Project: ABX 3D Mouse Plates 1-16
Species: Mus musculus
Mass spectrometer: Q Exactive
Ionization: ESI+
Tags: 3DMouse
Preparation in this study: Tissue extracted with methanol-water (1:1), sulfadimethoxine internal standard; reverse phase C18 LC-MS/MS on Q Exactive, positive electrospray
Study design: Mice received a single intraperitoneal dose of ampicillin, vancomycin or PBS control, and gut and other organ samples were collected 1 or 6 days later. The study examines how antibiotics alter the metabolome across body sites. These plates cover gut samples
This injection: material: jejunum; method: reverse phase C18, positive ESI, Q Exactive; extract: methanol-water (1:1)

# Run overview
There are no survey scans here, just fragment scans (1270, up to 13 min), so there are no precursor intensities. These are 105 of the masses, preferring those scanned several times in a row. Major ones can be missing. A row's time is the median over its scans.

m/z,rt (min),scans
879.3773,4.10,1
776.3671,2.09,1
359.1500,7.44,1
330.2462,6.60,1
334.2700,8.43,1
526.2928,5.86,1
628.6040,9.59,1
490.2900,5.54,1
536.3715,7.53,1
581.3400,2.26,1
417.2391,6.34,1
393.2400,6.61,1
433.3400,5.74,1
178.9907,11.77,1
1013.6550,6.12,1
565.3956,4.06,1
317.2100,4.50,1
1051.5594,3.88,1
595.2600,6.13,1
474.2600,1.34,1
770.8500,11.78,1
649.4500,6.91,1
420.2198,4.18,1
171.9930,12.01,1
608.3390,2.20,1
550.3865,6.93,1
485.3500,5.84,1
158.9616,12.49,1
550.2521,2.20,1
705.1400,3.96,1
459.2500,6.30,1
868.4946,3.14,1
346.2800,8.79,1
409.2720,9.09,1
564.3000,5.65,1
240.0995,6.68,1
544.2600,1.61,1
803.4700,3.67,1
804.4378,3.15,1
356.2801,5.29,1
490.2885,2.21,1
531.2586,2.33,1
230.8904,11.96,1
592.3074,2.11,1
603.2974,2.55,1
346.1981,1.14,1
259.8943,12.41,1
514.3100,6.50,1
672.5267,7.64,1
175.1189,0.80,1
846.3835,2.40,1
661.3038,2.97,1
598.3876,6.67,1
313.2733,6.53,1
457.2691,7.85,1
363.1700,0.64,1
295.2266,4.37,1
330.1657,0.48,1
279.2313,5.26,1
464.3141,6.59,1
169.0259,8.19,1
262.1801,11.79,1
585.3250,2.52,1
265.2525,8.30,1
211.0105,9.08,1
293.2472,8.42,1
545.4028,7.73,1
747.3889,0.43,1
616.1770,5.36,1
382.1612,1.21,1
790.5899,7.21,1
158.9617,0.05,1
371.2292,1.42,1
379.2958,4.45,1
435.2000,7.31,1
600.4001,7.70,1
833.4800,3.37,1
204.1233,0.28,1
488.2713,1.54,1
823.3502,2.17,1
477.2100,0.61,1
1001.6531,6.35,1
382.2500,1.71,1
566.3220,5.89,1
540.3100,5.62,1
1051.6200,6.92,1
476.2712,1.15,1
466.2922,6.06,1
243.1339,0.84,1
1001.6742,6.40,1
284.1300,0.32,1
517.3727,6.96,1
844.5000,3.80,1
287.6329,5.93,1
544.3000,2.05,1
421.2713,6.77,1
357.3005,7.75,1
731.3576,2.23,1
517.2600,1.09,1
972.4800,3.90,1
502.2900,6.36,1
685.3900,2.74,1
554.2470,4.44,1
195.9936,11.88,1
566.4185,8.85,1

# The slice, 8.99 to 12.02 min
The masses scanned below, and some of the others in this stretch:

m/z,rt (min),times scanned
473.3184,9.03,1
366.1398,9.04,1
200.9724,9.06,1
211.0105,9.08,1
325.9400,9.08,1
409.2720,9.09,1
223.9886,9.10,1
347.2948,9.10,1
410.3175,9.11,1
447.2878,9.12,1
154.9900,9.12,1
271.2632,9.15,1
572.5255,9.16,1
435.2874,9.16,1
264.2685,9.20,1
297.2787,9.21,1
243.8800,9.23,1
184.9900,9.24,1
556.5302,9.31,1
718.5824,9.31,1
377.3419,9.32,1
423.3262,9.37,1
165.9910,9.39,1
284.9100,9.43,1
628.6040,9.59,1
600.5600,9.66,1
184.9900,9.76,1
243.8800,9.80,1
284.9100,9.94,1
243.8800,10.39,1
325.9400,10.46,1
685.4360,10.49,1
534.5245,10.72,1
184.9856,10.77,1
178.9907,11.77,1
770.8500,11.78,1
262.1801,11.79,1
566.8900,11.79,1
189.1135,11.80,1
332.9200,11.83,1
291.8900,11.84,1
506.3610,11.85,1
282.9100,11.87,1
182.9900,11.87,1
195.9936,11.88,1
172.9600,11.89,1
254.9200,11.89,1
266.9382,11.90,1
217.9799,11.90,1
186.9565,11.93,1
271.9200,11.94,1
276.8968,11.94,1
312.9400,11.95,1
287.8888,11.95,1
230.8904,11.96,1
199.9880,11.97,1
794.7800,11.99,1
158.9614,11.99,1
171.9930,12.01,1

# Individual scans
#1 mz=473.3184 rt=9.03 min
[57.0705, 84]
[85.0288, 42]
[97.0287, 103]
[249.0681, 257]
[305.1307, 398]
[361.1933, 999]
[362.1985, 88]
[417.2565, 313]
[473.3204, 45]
C29H46O3P+; most likely C29H45O3P as [M+H]+. No structure assigned. Confidence 0.92.
Annotated peaks: 57.0705 = C4H9+; 249.0681 = C13H14O3P+; 305.1307 = C17H22O3P+; 361.1933 = C21H30O3P+; 417.2565 = C25H38O3P+ (loss of C4H8); 473.3204 = precursor
Possible structures for C29H45O3P [M+H]+ (probability): CC(C)(C)c1ccc(OP(C)(=O)Oc2ccc(C(C)(C)C)cc2C(C)(C)C)c(C(C)(C)C)c1 0.25; bis(2,4-ditert-butylphenyl) methyl phosphite, COP(Oc1ccc(C(C)(C)C)cc1C(C)(C)C)Oc1ccc(C(C)(C)C)cc1C(C)(C)C 0.14; Cc1cc(C(C)(C)C)c(OP(O)Oc2ccc(C(C)(C)C)cc2C(C)(C)C)c(C(C)(C)C)c1 0.11; none of these 0.50

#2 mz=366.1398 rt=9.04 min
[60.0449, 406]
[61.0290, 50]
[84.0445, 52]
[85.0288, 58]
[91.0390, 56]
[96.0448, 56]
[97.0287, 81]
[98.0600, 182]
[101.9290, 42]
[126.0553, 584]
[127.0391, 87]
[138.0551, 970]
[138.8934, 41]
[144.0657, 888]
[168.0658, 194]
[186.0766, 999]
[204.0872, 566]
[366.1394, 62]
Composition C14H24NO10+; not identified further. Confidence 1.00.
Annotated peaks: 60.0449 = C2H6NO+; 61.0290 = C2H5O2+; 84.0445 = C4H6NO+; 85.0288 = C4H5O2+; 91.0390 = C3H7O3+; 96.0448 = C5H6NO+; 97.0287 = C5H5O2+; 98.0600 = C5H8NO+; 126.0553 = C6H8NO2+; 127.0391 = C6H7O3+; 138.0551 = C7H8NO2+; 144.0657 = C6H10NO3+; 168.0658 = C8H10NO3+; 186.0766 = C8H12NO4+; 204.0872 = C8H14NO5+; 366.1394 = precursor

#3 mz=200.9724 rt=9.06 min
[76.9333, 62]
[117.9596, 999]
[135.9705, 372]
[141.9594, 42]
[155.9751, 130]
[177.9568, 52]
Likely inorganic or metal-containing ion. Confidence 0.80.

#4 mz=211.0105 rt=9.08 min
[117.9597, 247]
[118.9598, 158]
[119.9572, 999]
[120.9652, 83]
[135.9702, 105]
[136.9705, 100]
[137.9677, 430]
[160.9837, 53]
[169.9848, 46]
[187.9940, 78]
Likely inorganic or metal-containing ion. Confidence 0.80.

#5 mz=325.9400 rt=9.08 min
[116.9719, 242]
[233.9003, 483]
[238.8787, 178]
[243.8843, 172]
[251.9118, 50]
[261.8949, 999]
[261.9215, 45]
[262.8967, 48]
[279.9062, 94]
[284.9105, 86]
Likely inorganic or metal-containing ion. Confidence 0.80.

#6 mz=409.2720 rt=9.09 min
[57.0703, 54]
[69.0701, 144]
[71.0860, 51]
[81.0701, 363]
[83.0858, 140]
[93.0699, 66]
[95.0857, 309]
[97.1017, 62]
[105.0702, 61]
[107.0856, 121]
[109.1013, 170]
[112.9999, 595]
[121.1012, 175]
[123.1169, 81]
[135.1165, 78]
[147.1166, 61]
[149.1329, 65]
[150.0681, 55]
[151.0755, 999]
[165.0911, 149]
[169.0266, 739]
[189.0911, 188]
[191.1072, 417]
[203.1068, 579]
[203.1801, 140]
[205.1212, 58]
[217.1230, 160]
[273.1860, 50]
C20H42O6P+; most likely C20H41O6P as [M+H]+. No structure assigned. This scan alone may not settle the call. Confidence 0.83.
Annotated peaks: 57.0703 = C4H9+; 69.0701 = C5H9+; 71.0860 = C5H11+; 81.0701 = C6H9+; 83.0858 = C6H11+; 93.0699 = C7H9+; 95.0857 = C7H11+; 97.1017 = C7H13+; 105.0702 = C8H9+; 107.0856 = C8H11+; 109.1013 = C8H13+; 112.9999 = CH6O4P+; 121.1012 = C9H13+; 123.1169 = C9H15+; 135.1165 = C10H15+; 147.1166 = C11H15+; 149.1329 = C11H17+; 151.0755 = C9H11O2+; 165.0911 = C10H13O2+; 169.0266 = C4H10O5P+; 189.0911 = C12H13O2+; 191.1072 = C12H15O2+; 203.1068 = C13H15O2+; 203.1801 = C15H23+; 217.1230 = C14H17O2+; 273.1860 = C18H25O2+
Possible structures for C20H41O6P [M+H]+ (probability): CCCCCCCCCCCCCCCC1OCC(COP(=O)(O)OC)O1 (in silico) 0.15; none of these 0.85

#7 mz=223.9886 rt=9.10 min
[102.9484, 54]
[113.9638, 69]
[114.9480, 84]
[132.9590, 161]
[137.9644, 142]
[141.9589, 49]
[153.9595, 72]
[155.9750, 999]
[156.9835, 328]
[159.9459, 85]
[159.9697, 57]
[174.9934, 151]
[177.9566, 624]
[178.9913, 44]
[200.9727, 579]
Likely inorganic or metal-containing ion. Confidence 0.80.

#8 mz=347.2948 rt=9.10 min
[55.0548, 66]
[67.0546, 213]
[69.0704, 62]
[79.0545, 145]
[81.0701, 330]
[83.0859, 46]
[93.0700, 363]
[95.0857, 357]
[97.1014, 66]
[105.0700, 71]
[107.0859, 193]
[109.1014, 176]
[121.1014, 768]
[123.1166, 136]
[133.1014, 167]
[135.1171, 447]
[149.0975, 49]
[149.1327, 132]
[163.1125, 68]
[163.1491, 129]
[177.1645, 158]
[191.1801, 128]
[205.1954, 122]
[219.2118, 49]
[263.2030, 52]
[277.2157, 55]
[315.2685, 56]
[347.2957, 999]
A weak lead: FA 22:4 methyl ester, C23H38O2, [M+H]+. Confidence 0.54.
Annotated peaks: 55.0548 = C4H7+; 67.0546 = C5H7+; 69.0704 = C5H9+; 79.0545 = C6H7+; 81.0701 = C6H9+; 83.0859 = C6H11+; 93.0700 = C7H9+; 95.0857 = C7H11+; 97.1014 = C7H13+; 105.0700 = C8H9+; 107.0859 = C8H11+; 109.1014 = C8H13+; 121.1014 = C9H13+; 123.1166 = C9H15+; 133.1014 = C10H13+; 135.1171 = C10H15+; 149.1327 = C11H17+; 163.1125 = C11H15O+; 163.1491 = C12H19+; 177.1645 = C13H21+; 191.1801 = C14H23+; 205.1954 = C15H25+; 219.2118 = C16H27+; 277.2157 = C18H29O2+ (loss of C5H10); 315.2685 = C22H35O+ (loss of CH4O); 347.2957 = precursor

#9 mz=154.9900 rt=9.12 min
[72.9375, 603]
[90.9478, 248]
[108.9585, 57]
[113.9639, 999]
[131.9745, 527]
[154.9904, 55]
Likely inorganic or metal-containing ion. Confidence 0.80.

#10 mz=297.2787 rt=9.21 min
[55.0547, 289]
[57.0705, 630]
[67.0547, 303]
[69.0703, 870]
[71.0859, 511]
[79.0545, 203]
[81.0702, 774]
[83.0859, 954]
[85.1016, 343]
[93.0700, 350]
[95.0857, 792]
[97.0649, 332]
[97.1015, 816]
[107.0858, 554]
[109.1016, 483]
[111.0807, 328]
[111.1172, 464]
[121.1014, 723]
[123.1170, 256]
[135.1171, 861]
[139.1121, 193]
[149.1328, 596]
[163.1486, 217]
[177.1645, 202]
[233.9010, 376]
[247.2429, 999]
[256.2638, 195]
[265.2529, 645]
A weak lead: FA 18:1 methyl ester, C19H36O2, [M+H]+. Confidence 0.65.
Annotated peaks: 55.0547 = C4H7+; 57.0705 = C4H9+; 67.0547 = C5H7+; 69.0703 = C5H9+; 71.0859 = C5H11+; 79.0545 = C6H7+; 81.0702 = C6H9+; 83.0859 = C6H11+; 85.1016 = C6H13+; 93.0700 = C7H9+; 95.0857 = C7H11+; 97.0649 = C6H9O+; 97.1015 = C7H13+; 107.0858 = C8H11+; 109.1016 = C8H13+; 111.0807 = C7H11O+; 111.1172 = C8H15+; 121.1014 = C9H13+; 123.1170 = C9H15+; 135.1171 = C10H15+; 139.1121 = C9H15O+; 149.1328 = C11H17+; 163.1486 = C12H19+; 247.2429 = C18H31+; 265.2529 = C18H33O+ (loss of CH4O)

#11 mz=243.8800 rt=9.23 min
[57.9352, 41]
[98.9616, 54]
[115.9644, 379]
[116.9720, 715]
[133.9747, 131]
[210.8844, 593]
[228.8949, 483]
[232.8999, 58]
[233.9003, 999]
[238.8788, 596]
Likely inorganic or metal-containing ion. Confidence 0.80.

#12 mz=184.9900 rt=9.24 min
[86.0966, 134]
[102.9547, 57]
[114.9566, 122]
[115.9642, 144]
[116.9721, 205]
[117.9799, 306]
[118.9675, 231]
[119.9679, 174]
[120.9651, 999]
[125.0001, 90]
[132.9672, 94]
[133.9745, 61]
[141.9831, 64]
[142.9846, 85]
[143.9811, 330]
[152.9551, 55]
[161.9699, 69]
Likely inorganic or metal-containing ion. Confidence 0.80.

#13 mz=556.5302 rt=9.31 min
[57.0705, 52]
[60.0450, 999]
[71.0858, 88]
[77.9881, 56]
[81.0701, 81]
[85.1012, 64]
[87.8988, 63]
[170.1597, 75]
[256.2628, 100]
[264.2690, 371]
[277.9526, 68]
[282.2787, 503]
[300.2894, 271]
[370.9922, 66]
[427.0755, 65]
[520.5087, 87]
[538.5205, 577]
A weak lead: Cer 34:0;O3, C34H69NO4, [M+H]+. Confidence 0.61.
Annotated peaks: 57.0705 = C4H9+; 60.0450 = C2H6NO+; 71.0858 = C5H11+; 81.0701 = C6H9+; 85.1012 = C6H13+; 256.2628 = C16H34NO+; 264.2690 = C18H34N+; 282.2787 = C18H36NO+; 300.2894 = C18H38NO2+; 520.5087 = C34H66NO2+ (loss of 2 H2O); 538.5205 = C34H68NO3+ (loss of H2O)

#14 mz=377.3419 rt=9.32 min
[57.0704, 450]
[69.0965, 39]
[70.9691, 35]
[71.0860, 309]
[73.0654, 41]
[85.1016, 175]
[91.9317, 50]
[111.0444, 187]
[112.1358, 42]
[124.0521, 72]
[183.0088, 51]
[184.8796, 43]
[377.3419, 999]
[M+H]+ of C25H44O2; a weak lead is 5-Nonadecylresorcinol, CCCCCCCCCCCCCCCCCCCc1cc(O)cc(O)c1 or something close to it. Confidence 0.57. Class: Phenols.
Annotated peaks: 57.0704 = C4H9+; 71.0860 = C5H11+; 73.0654 = C4H9O+; 85.1016 = C6H13+; 111.0444 = C6H7O2+; 124.0521 = C7H8O2+•; 377.3419 = precursor

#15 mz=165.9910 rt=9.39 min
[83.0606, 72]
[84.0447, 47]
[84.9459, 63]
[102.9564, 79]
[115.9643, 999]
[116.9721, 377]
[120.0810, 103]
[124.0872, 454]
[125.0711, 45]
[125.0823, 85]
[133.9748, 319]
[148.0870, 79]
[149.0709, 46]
Likely inorganic or metal-containing ion. Confidence 0.80.

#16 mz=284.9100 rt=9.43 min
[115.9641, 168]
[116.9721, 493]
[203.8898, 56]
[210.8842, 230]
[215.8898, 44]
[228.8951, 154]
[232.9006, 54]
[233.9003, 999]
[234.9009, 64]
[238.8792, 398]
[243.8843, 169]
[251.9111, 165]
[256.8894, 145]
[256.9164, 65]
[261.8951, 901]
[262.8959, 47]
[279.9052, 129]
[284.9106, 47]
Likely inorganic or metal-containing ion. Confidence 0.80.

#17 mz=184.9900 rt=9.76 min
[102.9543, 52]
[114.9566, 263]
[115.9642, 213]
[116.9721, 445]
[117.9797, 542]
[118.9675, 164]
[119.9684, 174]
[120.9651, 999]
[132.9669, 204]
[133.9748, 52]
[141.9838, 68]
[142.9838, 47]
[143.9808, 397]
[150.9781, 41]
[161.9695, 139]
Likely inorganic or metal-containing ion. Confidence 0.80.

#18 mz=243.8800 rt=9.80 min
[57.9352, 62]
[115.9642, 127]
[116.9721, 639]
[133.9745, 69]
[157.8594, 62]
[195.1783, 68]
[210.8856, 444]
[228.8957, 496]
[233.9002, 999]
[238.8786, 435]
Likely inorganic or metal-containing ion. Confidence 0.80.

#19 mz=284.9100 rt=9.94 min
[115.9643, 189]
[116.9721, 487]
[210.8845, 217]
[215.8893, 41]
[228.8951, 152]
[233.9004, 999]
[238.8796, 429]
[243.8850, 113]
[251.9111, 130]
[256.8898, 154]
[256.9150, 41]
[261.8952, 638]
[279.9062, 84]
Likely inorganic or metal-containing ion. Confidence 0.80.

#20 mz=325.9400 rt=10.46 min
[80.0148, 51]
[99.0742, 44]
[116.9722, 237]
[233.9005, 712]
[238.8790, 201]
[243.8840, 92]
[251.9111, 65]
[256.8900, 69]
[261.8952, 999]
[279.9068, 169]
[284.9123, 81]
Likely inorganic or metal-containing ion. Confidence 0.80.

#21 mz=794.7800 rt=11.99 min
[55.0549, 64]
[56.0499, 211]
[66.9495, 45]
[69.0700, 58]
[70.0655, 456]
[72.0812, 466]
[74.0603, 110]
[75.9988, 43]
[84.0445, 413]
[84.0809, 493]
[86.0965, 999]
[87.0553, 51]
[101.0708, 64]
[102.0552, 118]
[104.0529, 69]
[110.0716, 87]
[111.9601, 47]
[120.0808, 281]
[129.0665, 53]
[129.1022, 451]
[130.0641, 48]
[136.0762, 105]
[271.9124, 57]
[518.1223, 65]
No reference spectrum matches. No formula scored well. By mass alone: 136.0762 C8H10NO+, 129.1022 C6H13N2O+, 120.0808 C8H10N+, 110.0716 C5H8N3+, 102.0552 C4H8NO2+, 101.0708 C4H9N2O+, 87.0553 C3H7N2O+, 86.0965 C5H12N+, 84.0809 C5H10N+, 84.0445 C4H6NO+, 74.0603 C3H8NO+, 72.0812 C4H10N+, 70.0655 C4H8N+, 69.0700 C5H9+, 56.0499 C3H6N+, 55.0549 C4H7+. Often a marker: 120.0808 (phenylalanine immonium), 86.0965 (leucine or isoleucine immonium), 84.0809 (lysine or pipecolate immonium); isomers are possible.

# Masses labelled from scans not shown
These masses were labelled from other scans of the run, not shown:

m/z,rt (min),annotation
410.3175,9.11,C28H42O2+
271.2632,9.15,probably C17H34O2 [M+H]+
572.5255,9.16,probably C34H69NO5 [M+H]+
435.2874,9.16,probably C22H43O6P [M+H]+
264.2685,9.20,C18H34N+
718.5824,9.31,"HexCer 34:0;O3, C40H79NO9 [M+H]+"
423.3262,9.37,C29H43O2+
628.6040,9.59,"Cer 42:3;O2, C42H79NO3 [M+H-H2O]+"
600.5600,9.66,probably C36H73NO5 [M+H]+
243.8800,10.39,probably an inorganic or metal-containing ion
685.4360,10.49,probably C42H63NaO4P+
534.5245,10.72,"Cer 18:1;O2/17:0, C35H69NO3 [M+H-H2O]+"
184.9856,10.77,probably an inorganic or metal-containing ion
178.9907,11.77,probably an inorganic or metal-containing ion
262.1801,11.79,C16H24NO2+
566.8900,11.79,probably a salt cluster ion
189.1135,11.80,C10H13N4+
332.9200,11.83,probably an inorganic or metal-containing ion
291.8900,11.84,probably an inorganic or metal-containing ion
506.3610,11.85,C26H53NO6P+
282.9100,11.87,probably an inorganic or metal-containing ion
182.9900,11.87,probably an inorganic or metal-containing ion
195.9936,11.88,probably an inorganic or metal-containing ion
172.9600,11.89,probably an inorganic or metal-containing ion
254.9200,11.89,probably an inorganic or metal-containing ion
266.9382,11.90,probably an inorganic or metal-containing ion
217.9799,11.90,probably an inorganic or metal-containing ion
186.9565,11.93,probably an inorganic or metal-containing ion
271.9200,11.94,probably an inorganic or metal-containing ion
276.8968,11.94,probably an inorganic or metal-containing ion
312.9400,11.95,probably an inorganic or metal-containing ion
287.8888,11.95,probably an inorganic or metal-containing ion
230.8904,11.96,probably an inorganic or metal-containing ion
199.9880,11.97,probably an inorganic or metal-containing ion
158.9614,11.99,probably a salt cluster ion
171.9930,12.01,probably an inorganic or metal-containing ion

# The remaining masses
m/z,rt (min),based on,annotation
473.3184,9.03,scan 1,probably C29H45O3P [M+H]+
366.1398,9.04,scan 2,C14H24NO10+
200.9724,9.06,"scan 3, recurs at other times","probably an inorganic or metal-containing ion (perhaps background, or a peak's tail)"
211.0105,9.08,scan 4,probably an inorganic or metal-containing ion
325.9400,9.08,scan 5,probably an inorganic or metal-containing ion
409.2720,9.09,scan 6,probably C20H41O6P [M+H]+
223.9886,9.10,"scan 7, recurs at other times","probably an inorganic or metal-containing ion (perhaps background, or a peak's tail)"
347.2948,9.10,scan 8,"tentatively FA 22:4 methyl ester, C23H38O2 [M+H]+"
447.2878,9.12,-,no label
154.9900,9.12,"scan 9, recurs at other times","probably an inorganic or metal-containing ion (perhaps background, or a peak's tail)"
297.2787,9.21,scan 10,"tentatively FA 18:1 methyl ester, C19H36O2 [M+H]+"
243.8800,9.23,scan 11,probably an inorganic or metal-containing ion
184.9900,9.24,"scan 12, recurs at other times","probably an inorganic or metal-containing ion (perhaps background, or a peak's tail)"
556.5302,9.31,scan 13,"tentatively Cer 34:0;O3, C34H69NO4 [M+H]+"
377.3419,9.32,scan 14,"tentatively 5-Nonadecylresorcinol or an isomer, C25H44O2 [M+H]+"
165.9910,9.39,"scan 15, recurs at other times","probably an inorganic or metal-containing ion (perhaps background, or a peak's tail)"
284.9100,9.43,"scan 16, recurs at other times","probably an inorganic or metal-containing ion (perhaps background, or a peak's tail)"
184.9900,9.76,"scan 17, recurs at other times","probably an inorganic or metal-containing ion (perhaps background, or a peak's tail)"
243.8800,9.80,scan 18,probably an inorganic or metal-containing ion
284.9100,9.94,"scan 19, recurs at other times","probably an inorganic or metal-containing ion (perhaps background, or a peak's tail)"
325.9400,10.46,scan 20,probably an inorganic or metal-containing ion
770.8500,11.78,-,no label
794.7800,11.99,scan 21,no label